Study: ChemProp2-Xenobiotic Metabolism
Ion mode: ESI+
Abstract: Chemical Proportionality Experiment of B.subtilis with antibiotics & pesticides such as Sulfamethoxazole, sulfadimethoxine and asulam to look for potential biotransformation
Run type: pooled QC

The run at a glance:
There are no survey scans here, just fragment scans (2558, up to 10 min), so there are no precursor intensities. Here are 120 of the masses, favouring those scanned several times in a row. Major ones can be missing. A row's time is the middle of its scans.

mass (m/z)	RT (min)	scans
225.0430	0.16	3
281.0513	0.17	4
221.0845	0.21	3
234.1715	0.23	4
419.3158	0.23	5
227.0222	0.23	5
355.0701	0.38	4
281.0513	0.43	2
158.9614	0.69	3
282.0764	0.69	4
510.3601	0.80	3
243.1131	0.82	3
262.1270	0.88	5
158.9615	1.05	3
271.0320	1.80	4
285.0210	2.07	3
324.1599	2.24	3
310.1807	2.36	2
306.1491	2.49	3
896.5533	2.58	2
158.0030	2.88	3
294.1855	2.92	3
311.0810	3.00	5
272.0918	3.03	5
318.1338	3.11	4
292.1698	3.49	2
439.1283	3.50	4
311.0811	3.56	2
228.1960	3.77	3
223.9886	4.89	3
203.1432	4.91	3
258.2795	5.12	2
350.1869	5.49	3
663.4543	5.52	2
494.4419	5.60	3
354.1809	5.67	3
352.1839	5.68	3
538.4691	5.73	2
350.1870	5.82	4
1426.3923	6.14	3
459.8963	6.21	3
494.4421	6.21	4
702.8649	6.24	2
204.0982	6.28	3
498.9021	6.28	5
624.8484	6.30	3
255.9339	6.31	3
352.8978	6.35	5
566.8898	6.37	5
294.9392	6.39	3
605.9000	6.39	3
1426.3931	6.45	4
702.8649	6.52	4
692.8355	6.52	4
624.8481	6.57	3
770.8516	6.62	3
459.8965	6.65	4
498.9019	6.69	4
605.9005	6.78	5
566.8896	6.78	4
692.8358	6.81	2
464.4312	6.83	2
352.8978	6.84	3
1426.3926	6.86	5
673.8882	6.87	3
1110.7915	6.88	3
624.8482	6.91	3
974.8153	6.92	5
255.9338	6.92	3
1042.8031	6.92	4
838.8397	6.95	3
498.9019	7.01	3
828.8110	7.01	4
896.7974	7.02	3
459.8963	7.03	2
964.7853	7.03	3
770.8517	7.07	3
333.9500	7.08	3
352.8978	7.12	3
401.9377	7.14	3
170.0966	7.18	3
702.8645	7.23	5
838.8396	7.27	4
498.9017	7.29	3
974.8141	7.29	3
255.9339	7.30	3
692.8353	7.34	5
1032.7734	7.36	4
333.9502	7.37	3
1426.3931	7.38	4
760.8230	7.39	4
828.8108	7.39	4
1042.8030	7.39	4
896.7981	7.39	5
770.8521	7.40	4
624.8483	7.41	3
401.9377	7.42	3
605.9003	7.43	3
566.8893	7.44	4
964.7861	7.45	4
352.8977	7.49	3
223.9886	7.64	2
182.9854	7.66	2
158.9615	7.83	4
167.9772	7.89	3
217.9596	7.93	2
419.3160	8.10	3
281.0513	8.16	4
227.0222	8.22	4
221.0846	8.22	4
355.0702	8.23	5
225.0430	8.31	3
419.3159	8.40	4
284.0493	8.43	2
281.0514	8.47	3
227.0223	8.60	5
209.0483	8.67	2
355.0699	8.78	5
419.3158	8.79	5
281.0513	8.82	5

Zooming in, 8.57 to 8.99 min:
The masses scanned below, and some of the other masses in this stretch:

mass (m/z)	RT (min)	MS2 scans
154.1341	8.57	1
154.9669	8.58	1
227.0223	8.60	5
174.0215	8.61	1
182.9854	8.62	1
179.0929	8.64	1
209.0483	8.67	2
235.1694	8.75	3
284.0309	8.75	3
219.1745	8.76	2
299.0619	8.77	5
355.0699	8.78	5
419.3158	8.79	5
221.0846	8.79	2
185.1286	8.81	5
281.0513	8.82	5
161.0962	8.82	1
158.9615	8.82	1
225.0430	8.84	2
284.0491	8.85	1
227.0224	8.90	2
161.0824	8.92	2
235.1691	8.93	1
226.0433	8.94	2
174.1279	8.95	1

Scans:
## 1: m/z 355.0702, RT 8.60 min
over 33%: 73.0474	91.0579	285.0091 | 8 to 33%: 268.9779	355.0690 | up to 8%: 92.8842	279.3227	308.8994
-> Reads as siloxane background ion.

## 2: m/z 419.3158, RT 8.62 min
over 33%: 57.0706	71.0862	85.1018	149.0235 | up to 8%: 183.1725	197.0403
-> C26H43O4+; most likely C26H42O4 as [M+H]+. No structure assigned. Likely class: Benzene and substituted derivatives.
Peak assignments: 57.0706 C4H9+; 71.0862 C5H11+; 85.1018 C6H13+; 149.0235 C8H5O3+

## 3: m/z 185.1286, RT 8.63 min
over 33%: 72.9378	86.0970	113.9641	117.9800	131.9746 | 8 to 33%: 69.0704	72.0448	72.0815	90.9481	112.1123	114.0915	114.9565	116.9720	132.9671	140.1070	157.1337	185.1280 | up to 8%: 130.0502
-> C9H17N2O2+; most likely C9H16N2O2 as [M+H]+. No structure assigned. Some main peaks are unassigned, so the spectrum may be mixed.

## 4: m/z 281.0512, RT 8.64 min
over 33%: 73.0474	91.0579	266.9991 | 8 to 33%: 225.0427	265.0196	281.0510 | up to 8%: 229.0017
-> Reads as siloxane background ion.

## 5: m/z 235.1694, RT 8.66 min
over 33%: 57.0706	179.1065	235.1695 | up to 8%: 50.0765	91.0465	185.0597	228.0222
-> [M+H]+ of C15H22O2; best candidate, uncertain: 3,5-Ditert-butyl-4-hydroxybenzaldehyde, CC(C)(C)c1cc(C=O)cc(C(C)(C)C)c1O.
Possible structures for C15H22O2 [M+H]+ (probability): 3,5-Ditert-butyl-4-hydroxybenzaldehyde, CC(C)(C)c1cc(C=O)cc(C(C)(C)C)c1O (0.52); 3,5-Di-tert-butylsalicylaldehyde, CC(C)(C)c1cc(C=O)c(O)c(C(C)(C)C)c1 (0.04); none of these (0.44)
Peak assignments: 57.0706 C4H9+; 179.1065 C11H15O2+ (loss of C4H8); 235.1695 C15H23O2+ precursor

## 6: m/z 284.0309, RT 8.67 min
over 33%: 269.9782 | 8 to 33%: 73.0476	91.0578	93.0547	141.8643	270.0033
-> Reads as inorganic or metal-containing ion. A better scan would help confirm this.

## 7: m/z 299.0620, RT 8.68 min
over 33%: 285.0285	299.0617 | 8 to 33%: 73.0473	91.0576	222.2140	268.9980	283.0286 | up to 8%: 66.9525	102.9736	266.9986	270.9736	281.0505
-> Reads as metal adduct ion.

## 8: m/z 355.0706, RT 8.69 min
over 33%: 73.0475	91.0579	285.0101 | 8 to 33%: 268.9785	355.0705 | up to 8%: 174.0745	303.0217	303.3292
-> Reads as siloxane background ion.

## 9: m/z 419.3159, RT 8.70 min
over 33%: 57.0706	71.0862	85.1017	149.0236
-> C26H43O4+; most likely C26H42O4 as [M+H]+. No structure assigned. Likely class: Benzene and substituted derivatives.
Peak assignments: 57.0706 C4H9+; 71.0862 C5H11+; 85.1017 C6H13+; 149.0236 C8H5O3+

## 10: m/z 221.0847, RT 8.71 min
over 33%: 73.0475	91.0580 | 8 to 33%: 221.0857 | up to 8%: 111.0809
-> Reads as metal adduct ion. A better scan would help confirm this.

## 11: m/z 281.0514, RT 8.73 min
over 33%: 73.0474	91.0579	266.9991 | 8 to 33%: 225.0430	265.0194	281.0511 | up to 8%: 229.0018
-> Reads as siloxane background ion.

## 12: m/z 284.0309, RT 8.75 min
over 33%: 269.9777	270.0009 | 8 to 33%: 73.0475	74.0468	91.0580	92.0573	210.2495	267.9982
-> Reads as inorganic or metal-containing ion. A better scan would help confirm this.

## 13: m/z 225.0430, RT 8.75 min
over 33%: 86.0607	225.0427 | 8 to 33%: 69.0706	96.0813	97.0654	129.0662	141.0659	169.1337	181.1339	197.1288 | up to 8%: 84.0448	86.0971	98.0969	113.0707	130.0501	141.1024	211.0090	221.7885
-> By mass alone: 113.0707 C5H9N2O+, 97.0654 C6H9O+, 86.0607 C4H8NO+, 84.0448 C4H6NO+. Formula: undetermined. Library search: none.

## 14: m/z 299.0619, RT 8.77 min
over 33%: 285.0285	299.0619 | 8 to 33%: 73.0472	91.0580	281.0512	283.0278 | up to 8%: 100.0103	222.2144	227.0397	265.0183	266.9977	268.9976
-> Reads as metal adduct ion.

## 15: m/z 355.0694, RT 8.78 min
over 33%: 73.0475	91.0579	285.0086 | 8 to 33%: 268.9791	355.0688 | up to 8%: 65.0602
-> Reads as siloxane background ion.

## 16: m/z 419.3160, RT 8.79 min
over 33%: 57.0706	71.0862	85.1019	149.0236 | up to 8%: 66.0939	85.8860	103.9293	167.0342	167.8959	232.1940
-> C26H43O4+; most likely C26H42O4 as [M+H]+. No structure assigned. Likely class: Benzene and substituted derivatives.
Peak assignments: 57.0706 C4H9+; 71.0862 C5H11+; 85.1019 C6H13+; 149.0236 C8H5O3+; 167.0342 C8H7O4+

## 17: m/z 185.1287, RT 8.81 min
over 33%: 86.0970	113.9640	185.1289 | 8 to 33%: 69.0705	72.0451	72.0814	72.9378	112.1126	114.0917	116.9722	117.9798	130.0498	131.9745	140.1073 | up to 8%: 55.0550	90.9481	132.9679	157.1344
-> C9H17N2O2+; most likely C9H16N2O2 as [M+H]+. No structure assigned. Likely class: Carboxylic acids and derivatives.
Possible structures for C9H16N2O2 [M+H]+ (probability): 3-[(2S)-Butan-2-yl]-6-methylpiperazine-2,5-dione, CCC(C)C1NC(=O)C(C)NC1=O (0.07); 3-methyl-6-(2-methylpropyl)piperazine-2,5-dione, CC(C)CC1NC(=O)C(C)NC1=O (0.06); none of these (0.87)
Peak assignments: 55.0550 C4H7+; 69.0705 C5H9+; 72.0451 C3H6NO+; 72.0814 C4H10N+; 86.0970 C5H12N+ (loss of C4H5NO2); 112.1126 C7H14N+ (loss of C2H3NO2); 114.0917 C6H12NO+ (loss of C3H5NO); 140.1073 C8H14NO+ (loss of CH3NO); 157.1344 C8H17N2O+ (loss of CO); 185.1289 C9H17N2O2+ precursor

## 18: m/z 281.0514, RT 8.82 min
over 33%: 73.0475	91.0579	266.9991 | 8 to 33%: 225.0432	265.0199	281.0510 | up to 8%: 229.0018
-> Reads as siloxane background ion.

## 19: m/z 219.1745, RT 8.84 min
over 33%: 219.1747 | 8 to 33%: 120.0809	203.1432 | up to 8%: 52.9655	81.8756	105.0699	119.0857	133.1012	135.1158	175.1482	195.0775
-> By mass alone: 133.1012 C10H13+, 119.0857 C9H11+, 105.0699 C8H9+. Formula: undetermined. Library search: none.

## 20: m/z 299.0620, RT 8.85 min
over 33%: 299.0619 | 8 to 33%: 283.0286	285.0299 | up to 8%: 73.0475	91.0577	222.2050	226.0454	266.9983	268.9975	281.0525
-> Reads as metal adduct ion.

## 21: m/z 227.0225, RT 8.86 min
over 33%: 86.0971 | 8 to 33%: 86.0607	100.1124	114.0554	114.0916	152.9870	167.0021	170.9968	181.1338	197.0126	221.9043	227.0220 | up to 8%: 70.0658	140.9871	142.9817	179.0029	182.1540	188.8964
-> Reads as inorganic or metal-containing ion. A better scan would help confirm this.

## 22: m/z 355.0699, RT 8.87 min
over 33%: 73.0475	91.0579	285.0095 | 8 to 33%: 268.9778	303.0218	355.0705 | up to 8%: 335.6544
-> Reads as siloxane background ion.

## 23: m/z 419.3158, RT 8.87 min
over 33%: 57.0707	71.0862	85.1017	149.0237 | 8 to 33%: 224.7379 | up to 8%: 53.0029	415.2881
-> C26H43O4+; most likely C26H42O4 as [M+H]+. No structure assigned. Likely class: Benzene and substituted derivatives.
Peak assignments: 53.0029 C3HO+; 57.0707 C4H9+; 71.0862 C5H11+; 85.1017 C6H13+; 149.0237 C8H5O3+

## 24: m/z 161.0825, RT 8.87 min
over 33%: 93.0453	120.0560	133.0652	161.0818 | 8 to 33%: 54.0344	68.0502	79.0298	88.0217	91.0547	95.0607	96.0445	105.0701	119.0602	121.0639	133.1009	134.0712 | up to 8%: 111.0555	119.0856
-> The ion is C8H9N4+.
Peak assignments: 54.0344 C3H4N+; 68.0502 C4H6N+ (loss of C4H3N3); 79.0298 C4H3N2+ (loss of C4H6N2); 93.0453 C5H5N2+ (loss of C3H4N2); 95.0607 C5H7N2+ (loss of C3H2N2); 119.0602 C7H7N2+ (loss of CH2N2); 120.0560 C6H6N3+ (loss of C2H3N); 121.0639 C6H7N3+•; 161.0818 C8H9N4+ precursor

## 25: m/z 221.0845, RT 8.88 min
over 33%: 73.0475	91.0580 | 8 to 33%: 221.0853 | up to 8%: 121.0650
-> Reads as metal adduct ion. A better scan would help confirm this.

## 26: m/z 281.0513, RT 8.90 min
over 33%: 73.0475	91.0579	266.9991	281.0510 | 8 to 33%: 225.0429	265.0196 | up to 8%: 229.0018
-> Reads as siloxane background ion.

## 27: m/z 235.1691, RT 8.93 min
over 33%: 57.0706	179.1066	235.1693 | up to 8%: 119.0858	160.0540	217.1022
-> C15H23O2+; most likely C15H22O2 as [M+H]+. No structure assigned.
Possible structures for C15H22O2 [M+H]+ (probability): 3,5-Ditert-butyl-4-hydroxybenzaldehyde, CC(C)(C)c1cc(C=O)cc(C(C)(C)C)c1O (0.36); 3,5-Di-tert-butylsalicylaldehyde, CC(C)(C)c1cc(C=O)c(O)c(C(C)(C)C)c1 (0.05); none of these (0.59)
Peak assignments: 57.0706 C4H9+; 119.0858 C9H11+; 179.1066 C11H15O2+ (loss of C4H8); 235.1693 C15H23O2+ precursor

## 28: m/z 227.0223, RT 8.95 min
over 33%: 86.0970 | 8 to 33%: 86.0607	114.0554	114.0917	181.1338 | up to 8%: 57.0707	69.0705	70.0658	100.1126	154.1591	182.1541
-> Reads as inorganic or metal-containing ion. A better scan would help confirm this.

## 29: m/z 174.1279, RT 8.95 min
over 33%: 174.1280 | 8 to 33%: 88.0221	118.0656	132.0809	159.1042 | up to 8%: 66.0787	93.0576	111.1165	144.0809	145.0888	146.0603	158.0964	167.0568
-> [M+H]+ of C12H15N; a weak lead is 2,2,4-Trimethyl-1,2-dihydroquinoline, CC1=CC(C)(C)Nc2ccccc21 or something close to it.
Possible structures for C12H15N [M+H]+ (probability): 2,2,4-Trimethyl-1,2-dihydroquinoline, CC1=CC(C)(C)Nc2ccccc21 (0.41); none of these (0.59)
Peak assignments: 93.0576 C6H7N+•; 118.0656 C8H8N+ (loss of C4H8); 132.0809 C9H10N+ (loss of C3H6); 144.0809 C10H10N+ (loss of C2H6); 145.0888 C10H11N+•; 158.0964 C11H12N+ (loss of CH4); 159.1042 C11H13N+•; 174.1280 C12H16N+ precursor

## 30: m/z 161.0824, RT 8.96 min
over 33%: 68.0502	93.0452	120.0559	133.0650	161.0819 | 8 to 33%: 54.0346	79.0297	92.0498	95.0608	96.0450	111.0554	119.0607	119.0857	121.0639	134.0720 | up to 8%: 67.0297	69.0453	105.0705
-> The ion is C8H9N4+.
Peak assignments: 54.0346 C3H4N+; 67.0297 C3H3N2+ (loss of C5H6N2); 68.0502 C4H6N+ (loss of C4H3N3); 69.0453 C3H5N2+ (loss of C5H4N2); 79.0297 C4H3N2+ (loss of C4H6N2); 92.0498 C6H6N+ (loss of C2H3N3); 93.0452 C5H5N2+ (loss of C3H4N2); 95.0608 C5H7N2+ (loss of C3H2N2); 119.0607 C7H7N2+ (loss of CH2N2); 120.0559 C6H6N3+ (loss of C2H3N); 121.0639 C6H7N3+•; 134.0720 C7H8N3+ (loss of HCN); 161.0819 C8H9N4+ precursor

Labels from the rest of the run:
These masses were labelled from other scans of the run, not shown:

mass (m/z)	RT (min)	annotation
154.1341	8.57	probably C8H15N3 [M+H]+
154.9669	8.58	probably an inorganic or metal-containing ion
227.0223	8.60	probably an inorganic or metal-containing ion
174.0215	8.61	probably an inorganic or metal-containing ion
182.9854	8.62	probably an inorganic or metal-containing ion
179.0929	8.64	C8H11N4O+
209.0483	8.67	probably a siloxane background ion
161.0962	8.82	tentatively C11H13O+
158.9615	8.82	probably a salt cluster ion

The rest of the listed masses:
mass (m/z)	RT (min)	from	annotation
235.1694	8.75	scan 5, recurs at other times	tentatively 3,5-Ditert-butyl-4-hydroxybenzaldehyde, C15H22O2 [M+H]+, usually a lab contaminant (perhaps background, or a peak's tail)
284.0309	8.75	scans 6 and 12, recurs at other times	probably an inorganic or metal-containing ion (perhaps background, or a peak's tail)
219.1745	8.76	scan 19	unassigned
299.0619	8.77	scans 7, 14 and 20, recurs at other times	probably a metal adduct ion (perhaps background, or a peak's tail)
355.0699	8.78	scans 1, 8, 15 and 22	probably a siloxane background ion
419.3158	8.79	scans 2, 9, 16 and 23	probably C26H42O4 [M+H]+
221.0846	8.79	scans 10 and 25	probably a metal adduct ion
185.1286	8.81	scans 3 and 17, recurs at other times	probably C9H16N2O2 [M+H]+ (the spectrum may be mixed) (perhaps background, or a peak's tail)
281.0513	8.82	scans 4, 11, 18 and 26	probably a siloxane background ion
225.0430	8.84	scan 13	unassigned
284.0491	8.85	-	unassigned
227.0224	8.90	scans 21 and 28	probably an inorganic or metal-containing ion
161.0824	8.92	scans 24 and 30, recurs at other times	C8H9N4+ (perhaps background, or a peak's tail)
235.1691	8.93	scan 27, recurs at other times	probably C15H22O2 [M+H]+ (perhaps background, or a peak's tail)
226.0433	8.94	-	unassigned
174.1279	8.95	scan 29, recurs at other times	tentatively 2,2,4-Trimethyl-1,2-dihydroquinoline or an isomer, C12H15N [M+H]+, usually a lab contaminant (perhaps background, or a peak's tail)